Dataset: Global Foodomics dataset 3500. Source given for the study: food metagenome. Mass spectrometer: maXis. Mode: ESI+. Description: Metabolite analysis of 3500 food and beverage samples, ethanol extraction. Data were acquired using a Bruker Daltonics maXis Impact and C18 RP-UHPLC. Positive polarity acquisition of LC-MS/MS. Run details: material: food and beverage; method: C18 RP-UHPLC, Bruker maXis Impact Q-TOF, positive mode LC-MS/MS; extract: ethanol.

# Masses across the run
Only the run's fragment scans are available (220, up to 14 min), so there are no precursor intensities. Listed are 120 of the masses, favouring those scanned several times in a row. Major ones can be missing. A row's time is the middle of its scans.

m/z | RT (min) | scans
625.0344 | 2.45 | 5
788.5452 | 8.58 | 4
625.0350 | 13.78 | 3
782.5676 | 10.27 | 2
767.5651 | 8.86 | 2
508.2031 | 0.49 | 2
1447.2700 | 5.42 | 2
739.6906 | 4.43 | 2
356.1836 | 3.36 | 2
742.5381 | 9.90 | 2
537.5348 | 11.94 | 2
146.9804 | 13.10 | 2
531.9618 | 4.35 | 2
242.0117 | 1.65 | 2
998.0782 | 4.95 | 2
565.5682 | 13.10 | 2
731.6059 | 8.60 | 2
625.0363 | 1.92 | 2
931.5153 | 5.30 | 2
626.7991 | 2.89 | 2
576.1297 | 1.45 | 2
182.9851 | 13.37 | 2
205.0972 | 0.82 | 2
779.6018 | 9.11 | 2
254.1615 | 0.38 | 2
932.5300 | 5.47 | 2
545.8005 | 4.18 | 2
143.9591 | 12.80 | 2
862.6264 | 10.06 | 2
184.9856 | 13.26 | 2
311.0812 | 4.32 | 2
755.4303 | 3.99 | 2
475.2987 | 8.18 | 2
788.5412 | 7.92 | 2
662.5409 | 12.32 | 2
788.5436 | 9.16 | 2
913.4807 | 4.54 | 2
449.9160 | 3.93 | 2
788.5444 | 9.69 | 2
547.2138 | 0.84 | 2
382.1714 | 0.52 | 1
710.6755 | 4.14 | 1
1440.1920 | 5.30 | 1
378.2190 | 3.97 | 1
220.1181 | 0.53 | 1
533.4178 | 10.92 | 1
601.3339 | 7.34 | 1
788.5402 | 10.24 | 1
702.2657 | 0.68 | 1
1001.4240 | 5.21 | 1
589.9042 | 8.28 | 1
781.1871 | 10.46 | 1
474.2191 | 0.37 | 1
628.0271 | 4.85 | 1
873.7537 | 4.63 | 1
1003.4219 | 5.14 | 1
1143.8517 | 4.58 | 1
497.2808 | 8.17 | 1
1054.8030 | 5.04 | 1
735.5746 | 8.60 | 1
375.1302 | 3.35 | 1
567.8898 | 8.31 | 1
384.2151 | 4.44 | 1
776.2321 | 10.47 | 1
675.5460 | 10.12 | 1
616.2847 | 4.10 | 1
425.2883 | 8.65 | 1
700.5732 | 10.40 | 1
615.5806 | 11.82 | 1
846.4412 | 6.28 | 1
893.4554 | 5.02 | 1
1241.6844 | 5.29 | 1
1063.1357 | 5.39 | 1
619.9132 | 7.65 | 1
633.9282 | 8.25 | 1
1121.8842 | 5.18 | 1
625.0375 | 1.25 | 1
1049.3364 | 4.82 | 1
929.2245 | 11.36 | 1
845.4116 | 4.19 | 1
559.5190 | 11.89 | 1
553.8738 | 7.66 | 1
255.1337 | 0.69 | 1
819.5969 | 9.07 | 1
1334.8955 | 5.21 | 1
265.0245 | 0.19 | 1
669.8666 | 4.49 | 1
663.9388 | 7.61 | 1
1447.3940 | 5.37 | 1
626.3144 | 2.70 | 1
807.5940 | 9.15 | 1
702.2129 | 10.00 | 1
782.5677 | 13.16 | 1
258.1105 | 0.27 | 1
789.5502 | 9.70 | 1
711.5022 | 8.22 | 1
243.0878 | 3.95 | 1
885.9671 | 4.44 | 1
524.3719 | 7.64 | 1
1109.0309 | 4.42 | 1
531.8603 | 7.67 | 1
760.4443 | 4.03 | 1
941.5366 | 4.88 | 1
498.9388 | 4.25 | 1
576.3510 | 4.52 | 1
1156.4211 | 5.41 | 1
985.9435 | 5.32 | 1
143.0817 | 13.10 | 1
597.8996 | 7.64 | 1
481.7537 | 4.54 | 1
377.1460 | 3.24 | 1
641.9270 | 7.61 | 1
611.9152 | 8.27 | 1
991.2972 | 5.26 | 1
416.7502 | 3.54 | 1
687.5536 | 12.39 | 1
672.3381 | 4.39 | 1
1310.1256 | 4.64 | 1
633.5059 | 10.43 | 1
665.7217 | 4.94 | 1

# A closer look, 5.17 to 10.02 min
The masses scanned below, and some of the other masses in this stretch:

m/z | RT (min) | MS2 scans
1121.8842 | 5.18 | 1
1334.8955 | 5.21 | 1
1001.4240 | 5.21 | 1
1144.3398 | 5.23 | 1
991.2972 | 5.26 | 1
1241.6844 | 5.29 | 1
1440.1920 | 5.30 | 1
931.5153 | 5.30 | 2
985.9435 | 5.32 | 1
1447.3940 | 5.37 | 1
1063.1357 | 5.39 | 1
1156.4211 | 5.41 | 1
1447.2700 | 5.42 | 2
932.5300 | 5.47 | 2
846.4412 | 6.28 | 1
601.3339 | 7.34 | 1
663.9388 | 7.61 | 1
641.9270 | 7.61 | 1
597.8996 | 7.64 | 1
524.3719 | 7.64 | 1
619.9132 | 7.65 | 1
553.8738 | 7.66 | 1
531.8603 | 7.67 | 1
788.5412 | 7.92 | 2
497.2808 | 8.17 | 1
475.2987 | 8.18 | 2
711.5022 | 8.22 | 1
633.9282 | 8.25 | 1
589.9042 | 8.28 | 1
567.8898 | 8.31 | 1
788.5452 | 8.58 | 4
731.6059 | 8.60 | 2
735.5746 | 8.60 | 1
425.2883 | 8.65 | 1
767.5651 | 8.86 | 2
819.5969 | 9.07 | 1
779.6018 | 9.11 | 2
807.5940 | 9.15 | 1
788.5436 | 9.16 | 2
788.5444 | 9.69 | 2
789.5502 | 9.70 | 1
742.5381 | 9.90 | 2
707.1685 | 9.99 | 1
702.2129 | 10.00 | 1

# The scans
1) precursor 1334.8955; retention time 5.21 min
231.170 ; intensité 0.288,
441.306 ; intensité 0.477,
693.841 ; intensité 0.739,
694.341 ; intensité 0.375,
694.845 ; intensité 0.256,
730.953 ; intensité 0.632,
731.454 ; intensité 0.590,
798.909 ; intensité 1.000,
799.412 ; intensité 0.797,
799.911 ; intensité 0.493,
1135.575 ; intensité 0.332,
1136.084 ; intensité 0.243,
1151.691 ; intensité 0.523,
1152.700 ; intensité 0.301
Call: No confident match or formula.

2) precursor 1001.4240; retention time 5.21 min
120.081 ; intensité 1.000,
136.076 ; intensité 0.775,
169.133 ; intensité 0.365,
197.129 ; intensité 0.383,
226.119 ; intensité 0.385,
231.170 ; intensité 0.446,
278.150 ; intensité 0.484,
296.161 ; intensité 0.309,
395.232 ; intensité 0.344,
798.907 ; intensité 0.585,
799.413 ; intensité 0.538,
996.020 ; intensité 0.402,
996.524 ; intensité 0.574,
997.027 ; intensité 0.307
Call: Low-mass fragments fit 136.076 C8H10NO+, 120.081 C8H10N+. Possible markers: 136.076 (tyrosine immonium), 120.081 (phenylalanine immonium).

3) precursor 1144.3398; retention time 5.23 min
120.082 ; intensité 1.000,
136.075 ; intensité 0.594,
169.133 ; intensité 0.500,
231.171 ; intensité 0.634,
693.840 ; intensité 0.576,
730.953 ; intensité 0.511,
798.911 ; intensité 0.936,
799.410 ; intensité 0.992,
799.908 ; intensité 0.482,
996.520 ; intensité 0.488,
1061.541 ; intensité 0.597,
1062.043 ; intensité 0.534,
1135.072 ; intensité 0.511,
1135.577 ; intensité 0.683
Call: Low-mass fragments fit 120.082 C8H10N+. Possible markers: 120.082 (phenylalanine immonium).

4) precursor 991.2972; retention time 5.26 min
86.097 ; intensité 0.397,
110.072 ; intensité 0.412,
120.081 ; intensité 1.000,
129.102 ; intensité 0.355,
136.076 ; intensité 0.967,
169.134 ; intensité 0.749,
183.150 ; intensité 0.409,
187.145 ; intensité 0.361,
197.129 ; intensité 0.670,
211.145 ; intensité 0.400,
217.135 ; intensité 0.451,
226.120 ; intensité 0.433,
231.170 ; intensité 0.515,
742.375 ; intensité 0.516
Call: Low-mass fragments fit 169.134 C9H17N2O+, 136.076 C8H10NO+, 129.102 C6H13N2O+, 120.081 C8H10N+, 110.072 C5H8N3+, 86.097 C5H12N+. Possible markers: 136.076 (tyrosine immonium), 120.081 (phenylalanine immonium), 110.072 (histidine immonium).

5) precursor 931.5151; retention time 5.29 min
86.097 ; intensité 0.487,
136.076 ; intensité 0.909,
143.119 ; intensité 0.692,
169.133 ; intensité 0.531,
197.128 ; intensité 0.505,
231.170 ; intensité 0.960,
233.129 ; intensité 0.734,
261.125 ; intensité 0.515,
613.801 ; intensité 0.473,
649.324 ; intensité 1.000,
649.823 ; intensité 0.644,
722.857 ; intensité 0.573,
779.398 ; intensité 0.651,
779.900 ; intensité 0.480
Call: Low-mass fragments fit 143.119 C7H15N2O+, 136.076 C8H10NO+, 86.097 C5H12N+. Possible markers: 136.076 (tyrosine immonium), 86.097 (leucine or isoleucine immonium).

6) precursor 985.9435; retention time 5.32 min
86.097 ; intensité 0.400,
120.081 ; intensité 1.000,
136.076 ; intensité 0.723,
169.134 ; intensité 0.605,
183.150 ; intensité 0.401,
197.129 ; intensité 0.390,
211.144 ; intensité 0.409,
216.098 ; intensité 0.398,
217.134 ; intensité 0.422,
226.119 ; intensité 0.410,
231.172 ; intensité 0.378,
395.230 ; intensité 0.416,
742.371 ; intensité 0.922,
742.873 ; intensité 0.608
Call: Low-mass fragments fit 169.134 C9H17N2O+, 136.076 C8H10NO+, 120.081 C8H10N+, 86.097 C5H12N+. Possible markers: 136.076 (tyrosine immonium), 120.081 (phenylalanine immonium), 86.097 (leucine or isoleucine immonium).

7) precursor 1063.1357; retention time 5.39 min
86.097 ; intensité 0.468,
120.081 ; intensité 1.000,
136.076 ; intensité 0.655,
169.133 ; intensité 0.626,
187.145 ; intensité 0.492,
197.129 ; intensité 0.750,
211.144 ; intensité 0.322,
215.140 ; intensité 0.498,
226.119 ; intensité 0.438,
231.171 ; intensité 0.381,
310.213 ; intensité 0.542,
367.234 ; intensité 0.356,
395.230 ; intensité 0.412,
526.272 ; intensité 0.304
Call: Low-mass fragments fit 136.076 C8H10NO+, 120.081 C8H10N+. Possible markers: 136.076 (tyrosine immonium), 120.081 (phenylalanine immonium).

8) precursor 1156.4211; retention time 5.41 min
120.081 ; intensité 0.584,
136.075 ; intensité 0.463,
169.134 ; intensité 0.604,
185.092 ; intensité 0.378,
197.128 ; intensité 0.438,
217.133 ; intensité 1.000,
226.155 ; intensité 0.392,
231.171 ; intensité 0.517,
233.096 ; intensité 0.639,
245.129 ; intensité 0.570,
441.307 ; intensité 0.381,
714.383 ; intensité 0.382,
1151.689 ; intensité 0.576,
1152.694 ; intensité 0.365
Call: Low-mass fragments fit 169.134 C9H17N2O+, 120.081 C8H10N+. Possible markers: 120.081 (phenylalanine immonium).

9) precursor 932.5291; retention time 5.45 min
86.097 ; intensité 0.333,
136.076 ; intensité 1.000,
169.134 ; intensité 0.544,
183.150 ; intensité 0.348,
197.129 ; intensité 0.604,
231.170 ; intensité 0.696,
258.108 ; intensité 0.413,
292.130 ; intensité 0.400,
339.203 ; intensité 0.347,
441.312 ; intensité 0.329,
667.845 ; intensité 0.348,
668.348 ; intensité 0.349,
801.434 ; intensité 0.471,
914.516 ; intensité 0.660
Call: Low-mass fragments fit 169.134 C9H17N2O+, 136.076 C8H10NO+, 86.097 C5H12N+. Possible markers: 136.076 (tyrosine immonium), 86.097 (leucine or isoleucine immonium).

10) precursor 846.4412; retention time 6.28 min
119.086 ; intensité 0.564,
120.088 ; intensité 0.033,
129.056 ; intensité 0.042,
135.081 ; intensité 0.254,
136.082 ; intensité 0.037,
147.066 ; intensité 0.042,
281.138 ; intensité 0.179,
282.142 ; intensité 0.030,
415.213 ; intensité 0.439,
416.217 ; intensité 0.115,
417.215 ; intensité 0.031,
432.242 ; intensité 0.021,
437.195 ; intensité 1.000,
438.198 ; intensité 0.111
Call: Low-mass fragments fit 135.081 C9H11O+, 119.086 C9H11+.

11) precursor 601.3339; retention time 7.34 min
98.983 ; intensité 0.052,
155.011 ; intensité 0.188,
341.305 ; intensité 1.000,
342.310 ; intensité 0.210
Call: Likely the lipid LPI 18:0 (C27H53O12P, [M+H]+).
Peak assignments: 155.011: C3H8O5P+; 341.305: C21H41O3+

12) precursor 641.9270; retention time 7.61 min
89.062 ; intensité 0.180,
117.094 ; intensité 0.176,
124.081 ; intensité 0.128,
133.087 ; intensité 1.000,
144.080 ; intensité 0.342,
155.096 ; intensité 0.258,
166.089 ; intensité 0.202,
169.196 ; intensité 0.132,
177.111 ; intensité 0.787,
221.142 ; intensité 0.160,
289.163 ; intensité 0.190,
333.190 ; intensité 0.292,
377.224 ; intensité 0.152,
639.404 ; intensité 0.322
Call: Low-mass fragments fit 169.196 C12H25+, 144.080 C10H10N+, 133.087 C6H13O3+. Possible markers: 133.087 (polyethylene glycol unit).

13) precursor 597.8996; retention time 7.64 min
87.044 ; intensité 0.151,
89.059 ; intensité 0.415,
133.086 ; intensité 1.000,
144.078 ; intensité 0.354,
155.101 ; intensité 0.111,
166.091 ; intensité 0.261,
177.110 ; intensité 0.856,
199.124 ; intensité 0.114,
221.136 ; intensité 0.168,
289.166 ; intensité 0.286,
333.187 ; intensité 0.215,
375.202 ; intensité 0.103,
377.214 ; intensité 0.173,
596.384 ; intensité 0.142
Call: Low-mass fragments fit 133.086 C6H13O3+, 89.059 C4H9O2+, 87.044 C4H7O2+. Possible markers: 133.086 (polyethylene glycol unit), 89.059 (polyethylene glycol unit).

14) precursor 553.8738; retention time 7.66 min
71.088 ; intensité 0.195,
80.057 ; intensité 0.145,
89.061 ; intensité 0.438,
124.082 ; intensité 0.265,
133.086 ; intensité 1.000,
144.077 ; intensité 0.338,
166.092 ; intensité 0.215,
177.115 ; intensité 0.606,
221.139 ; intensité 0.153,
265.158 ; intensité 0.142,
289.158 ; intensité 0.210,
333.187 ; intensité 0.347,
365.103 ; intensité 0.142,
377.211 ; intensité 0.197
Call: Low-mass fragments fit 144.077 C5H10N3O2+, 133.086 C6H13O3+. Possible markers: 133.086 (polyethylene glycol unit).

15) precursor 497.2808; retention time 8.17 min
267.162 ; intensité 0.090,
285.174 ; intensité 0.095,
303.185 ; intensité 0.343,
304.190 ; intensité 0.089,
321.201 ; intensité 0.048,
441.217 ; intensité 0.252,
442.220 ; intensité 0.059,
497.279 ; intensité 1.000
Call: C28H43NaO4P+; most likely C28H43O4P as [M+Na]+. No structure assigned. This ion alone may not settle the call.
Peak assignments: 441.217: C24H35NaO4P+ loss of C4H8; 497.279: precursor

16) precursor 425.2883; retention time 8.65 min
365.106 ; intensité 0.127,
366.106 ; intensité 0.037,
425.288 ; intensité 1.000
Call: Tentative composition C22H42NaO6+. This ion alone may not settle the call.

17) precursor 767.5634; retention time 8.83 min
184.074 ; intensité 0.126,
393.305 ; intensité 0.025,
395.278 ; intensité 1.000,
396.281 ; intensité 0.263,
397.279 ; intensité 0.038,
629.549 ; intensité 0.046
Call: Tentative composition C42H80NaO10+.
Peak assignments: 395.278: C21H40NaO5+

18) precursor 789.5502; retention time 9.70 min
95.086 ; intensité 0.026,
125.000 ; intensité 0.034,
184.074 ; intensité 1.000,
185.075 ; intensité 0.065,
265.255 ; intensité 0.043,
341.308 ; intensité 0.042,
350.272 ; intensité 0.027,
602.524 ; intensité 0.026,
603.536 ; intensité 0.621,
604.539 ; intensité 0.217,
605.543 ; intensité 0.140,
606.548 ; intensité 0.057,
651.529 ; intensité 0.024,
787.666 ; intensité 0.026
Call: A weak lead: PS 36:2, C42H78NO10P, [M+H]+. The selected precursor is its M+1 isotope peak.

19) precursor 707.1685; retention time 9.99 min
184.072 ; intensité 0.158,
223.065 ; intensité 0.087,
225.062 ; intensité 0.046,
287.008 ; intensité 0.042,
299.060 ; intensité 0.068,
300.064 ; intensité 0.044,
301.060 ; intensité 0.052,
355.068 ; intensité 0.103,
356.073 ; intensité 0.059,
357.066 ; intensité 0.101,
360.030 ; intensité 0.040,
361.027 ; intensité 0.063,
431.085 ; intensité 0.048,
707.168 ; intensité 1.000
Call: Reads as siloxane background ion. A better scan would help confirm this.

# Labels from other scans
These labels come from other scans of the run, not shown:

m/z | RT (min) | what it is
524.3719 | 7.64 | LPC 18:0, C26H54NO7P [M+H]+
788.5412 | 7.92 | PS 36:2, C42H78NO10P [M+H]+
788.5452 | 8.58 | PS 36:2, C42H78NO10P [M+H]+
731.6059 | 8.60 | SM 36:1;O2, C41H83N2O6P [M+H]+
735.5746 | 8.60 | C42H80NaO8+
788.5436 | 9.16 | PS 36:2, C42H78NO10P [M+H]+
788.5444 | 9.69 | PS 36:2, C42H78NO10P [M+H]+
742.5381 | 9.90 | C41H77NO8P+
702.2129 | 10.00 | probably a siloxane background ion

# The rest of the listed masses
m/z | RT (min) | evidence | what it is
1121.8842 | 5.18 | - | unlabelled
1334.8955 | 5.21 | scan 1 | unlabelled
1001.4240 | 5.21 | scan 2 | unlabelled
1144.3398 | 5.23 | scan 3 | unlabelled
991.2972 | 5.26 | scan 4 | unlabelled
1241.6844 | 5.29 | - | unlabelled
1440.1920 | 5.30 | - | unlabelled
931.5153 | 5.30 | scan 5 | unlabelled
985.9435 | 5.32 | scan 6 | unlabelled
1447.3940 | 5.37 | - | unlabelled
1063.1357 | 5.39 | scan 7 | unlabelled
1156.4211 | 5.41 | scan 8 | unlabelled
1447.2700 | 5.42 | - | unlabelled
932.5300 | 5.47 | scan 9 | unlabelled
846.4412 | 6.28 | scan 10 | unlabelled
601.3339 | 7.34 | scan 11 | likely LPI 18:0, C27H53O12P [M+H]+
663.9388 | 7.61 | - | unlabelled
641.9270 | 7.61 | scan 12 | unlabelled
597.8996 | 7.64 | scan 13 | unlabelled
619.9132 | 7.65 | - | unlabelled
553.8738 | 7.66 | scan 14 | unlabelled
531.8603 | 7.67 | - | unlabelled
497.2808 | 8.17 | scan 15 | probably C28H43O4P [M+Na]+
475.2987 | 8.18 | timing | probably [M+H]+ of the molecule that gives 497.2808 (C28H43O4P)
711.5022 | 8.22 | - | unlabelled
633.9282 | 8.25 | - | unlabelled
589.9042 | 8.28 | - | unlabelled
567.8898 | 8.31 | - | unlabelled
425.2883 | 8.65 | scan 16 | tentatively C22H42NaO6+
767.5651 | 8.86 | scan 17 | tentatively C42H80NaO10+
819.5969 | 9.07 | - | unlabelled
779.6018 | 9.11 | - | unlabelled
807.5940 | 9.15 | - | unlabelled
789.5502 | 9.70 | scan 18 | perhaps an isotope peak of C42H79NO10P+
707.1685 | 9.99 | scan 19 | probably a siloxane background ion

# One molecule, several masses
- At 8.17 min, 2 masses probably come from one molecule, C28H43O4P: 497.2808 [M+Na]+ and 475.2987 [M+H]+.